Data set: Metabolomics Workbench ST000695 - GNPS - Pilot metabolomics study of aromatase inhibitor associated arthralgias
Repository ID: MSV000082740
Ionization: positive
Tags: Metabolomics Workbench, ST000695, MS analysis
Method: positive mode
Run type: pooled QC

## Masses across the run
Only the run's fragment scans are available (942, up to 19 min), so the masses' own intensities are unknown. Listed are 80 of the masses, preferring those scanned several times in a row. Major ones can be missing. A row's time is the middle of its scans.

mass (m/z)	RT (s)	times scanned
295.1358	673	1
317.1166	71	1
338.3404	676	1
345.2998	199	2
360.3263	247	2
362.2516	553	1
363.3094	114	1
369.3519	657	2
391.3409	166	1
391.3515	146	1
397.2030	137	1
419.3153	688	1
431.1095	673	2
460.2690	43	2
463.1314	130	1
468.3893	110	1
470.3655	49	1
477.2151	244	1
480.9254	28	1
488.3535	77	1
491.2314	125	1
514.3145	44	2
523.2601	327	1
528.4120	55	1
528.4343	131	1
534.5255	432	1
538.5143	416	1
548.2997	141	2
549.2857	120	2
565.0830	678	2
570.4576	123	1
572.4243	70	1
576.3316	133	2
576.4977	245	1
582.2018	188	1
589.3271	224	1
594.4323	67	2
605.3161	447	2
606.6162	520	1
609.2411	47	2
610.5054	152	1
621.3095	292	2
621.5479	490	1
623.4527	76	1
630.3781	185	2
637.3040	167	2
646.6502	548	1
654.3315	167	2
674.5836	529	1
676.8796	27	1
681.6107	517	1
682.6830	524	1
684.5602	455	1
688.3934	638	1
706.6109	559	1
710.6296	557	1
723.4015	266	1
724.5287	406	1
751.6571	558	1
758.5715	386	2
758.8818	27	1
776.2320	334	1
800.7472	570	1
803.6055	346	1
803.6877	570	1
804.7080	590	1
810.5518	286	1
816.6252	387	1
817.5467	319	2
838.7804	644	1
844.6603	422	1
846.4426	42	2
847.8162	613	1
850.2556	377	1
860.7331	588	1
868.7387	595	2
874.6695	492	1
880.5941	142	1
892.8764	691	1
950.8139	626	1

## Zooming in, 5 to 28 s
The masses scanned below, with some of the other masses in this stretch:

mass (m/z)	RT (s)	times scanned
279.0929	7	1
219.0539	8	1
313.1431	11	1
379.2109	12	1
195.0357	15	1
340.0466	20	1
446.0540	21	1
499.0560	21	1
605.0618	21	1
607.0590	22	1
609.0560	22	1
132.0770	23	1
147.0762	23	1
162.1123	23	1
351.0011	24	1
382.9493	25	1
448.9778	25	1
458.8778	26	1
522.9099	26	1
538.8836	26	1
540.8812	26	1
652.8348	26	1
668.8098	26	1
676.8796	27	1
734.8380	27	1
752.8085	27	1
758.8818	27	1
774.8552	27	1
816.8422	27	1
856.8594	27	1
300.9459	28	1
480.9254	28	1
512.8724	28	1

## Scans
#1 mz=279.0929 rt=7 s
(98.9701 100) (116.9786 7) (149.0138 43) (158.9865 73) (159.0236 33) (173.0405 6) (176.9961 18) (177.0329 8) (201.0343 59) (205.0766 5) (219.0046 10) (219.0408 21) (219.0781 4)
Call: Composition C18H16OP+; not identified further. A better scan would help confirm this.

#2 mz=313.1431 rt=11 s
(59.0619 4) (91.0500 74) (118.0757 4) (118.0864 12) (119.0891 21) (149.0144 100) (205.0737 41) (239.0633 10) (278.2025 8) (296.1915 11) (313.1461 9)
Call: Tentative composition C19H21O4+. Much of the strong signal is not assigned to this ion.

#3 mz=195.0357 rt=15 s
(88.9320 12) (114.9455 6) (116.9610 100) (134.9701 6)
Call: Reads as inorganic or metal-containing ion.

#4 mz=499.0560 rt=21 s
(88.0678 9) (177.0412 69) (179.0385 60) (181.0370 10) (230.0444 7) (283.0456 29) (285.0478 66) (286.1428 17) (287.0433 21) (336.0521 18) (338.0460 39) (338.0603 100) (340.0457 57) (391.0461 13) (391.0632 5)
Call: Reads as inorganic or metal-containing ion. A better scan would help confirm this.

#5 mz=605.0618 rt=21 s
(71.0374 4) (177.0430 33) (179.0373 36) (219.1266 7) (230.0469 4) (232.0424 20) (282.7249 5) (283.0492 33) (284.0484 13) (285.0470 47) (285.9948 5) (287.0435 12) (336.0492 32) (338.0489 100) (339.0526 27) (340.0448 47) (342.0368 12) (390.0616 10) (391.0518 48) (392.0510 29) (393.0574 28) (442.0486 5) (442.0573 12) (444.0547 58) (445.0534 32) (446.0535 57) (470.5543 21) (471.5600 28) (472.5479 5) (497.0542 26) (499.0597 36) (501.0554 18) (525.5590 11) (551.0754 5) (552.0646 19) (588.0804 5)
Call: Reads as inorganic or metal-containing ion. A better scan would help confirm this.

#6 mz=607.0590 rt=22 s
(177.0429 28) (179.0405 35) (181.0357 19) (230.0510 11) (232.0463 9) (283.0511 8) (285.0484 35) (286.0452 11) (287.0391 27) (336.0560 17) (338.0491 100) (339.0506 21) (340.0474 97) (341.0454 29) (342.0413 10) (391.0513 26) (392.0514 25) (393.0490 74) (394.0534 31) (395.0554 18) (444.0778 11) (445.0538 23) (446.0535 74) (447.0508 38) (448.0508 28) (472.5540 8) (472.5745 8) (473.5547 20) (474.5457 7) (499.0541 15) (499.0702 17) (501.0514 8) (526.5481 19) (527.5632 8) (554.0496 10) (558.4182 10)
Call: Reads as inorganic or metal-containing ion. A better scan would help confirm this.

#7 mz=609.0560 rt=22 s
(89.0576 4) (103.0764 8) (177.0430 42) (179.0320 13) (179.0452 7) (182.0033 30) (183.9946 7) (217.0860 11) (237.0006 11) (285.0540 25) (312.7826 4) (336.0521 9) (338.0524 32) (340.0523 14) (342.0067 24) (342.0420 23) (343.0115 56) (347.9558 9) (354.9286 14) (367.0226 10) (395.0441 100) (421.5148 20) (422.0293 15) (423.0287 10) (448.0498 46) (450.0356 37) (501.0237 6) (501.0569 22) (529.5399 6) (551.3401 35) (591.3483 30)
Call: Reads as inorganic or metal-containing ion. A better scan would help confirm this.

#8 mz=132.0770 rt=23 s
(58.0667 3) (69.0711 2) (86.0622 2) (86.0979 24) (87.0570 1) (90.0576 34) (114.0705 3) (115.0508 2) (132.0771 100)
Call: Tentative composition C4H10N3O2+. A better scan would help confirm this.

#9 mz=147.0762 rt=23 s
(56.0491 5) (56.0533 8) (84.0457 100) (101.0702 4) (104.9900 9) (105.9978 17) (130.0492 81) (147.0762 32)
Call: Likely Glutamine, NC(=O)CCC(N)C(=O)O (C5H10N2O3, [M+H]+). Likely class: Carboxylic acids and derivatives.
Possible structures for C5H10N2O3 [M+H]+ (probability): Glutamine, NC(=O)CCC(N)C(=O)O (0.89) | something else (0.11)
Fragment ions: 56.0491 C3H6N+ loss of C2H5NO3 | 84.0457 C4H6NO+ loss of CH5NO2 | 101.0702 C4H9N2O+ loss of CH2O2 | 130.0492 C5H8NO3+ loss of NH3 | 147.0762 C5H11N2O3+ (precursor)

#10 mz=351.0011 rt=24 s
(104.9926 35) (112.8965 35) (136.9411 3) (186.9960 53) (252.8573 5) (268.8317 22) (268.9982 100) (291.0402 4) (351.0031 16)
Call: Reads as salt cluster ion (C8H12O8Na5+).

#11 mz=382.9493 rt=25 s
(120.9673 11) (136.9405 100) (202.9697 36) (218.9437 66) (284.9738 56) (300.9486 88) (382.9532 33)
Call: Reads as inorganic or metal-containing ion.

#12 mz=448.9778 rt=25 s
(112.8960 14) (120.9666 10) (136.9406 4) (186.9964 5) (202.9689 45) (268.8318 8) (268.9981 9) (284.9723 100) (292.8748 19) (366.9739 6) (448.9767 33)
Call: Reads as inorganic or metal-containing ion.

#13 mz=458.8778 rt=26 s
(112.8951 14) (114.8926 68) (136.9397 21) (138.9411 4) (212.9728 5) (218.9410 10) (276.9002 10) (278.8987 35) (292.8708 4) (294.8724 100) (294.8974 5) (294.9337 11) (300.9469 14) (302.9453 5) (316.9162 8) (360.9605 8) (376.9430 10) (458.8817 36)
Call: Reads as inorganic or metal-containing ion.

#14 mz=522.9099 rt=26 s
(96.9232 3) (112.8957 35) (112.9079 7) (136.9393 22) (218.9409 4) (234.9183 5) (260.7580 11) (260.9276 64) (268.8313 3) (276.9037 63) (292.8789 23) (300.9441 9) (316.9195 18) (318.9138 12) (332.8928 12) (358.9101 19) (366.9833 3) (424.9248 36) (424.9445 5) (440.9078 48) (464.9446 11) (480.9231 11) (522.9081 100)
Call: Reads as inorganic or metal-containing ion.

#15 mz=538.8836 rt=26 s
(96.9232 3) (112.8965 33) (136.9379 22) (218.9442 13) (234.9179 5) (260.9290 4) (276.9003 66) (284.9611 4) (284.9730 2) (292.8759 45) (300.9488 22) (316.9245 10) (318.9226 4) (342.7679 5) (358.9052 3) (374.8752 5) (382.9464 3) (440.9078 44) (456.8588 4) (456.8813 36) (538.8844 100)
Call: Reads as inorganic or metal-containing ion.

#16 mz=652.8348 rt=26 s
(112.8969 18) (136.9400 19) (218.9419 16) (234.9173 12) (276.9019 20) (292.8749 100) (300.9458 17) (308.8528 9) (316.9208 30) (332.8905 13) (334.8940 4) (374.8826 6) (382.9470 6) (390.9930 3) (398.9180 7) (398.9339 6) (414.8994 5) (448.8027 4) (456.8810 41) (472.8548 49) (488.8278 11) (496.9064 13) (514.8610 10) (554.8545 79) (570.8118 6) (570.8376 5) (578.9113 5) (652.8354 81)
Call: Reads as inorganic or metal-containing ion.

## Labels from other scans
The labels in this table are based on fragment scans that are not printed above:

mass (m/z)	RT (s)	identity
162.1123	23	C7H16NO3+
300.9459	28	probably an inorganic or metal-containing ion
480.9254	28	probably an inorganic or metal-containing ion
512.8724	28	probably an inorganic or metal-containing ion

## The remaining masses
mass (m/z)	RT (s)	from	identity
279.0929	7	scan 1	probably C18H16OP+
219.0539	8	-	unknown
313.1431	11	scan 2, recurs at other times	tentatively C19H21O4+ (the spectrum may be mixed) (perhaps background, or a peak's tail)
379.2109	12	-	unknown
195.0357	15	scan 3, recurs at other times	probably an inorganic or metal-containing ion (perhaps background, or a peak's tail)
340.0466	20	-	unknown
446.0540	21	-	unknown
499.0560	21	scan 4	probably an inorganic or metal-containing ion
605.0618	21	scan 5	probably an inorganic or metal-containing ion
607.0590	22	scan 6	probably an inorganic or metal-containing ion
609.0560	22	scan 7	probably an inorganic or metal-containing ion
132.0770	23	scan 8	tentatively C4H10N3O2+
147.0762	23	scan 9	likely Glutamine, C5H10N2O3 [M+H]+
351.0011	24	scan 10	probably a salt cluster ion
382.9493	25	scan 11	probably an inorganic or metal-containing ion
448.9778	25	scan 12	probably an inorganic or metal-containing ion
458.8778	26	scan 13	probably an inorganic or metal-containing ion
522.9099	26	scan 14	probably an inorganic or metal-containing ion
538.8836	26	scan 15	probably an inorganic or metal-containing ion
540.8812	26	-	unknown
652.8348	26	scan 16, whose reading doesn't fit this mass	unknown
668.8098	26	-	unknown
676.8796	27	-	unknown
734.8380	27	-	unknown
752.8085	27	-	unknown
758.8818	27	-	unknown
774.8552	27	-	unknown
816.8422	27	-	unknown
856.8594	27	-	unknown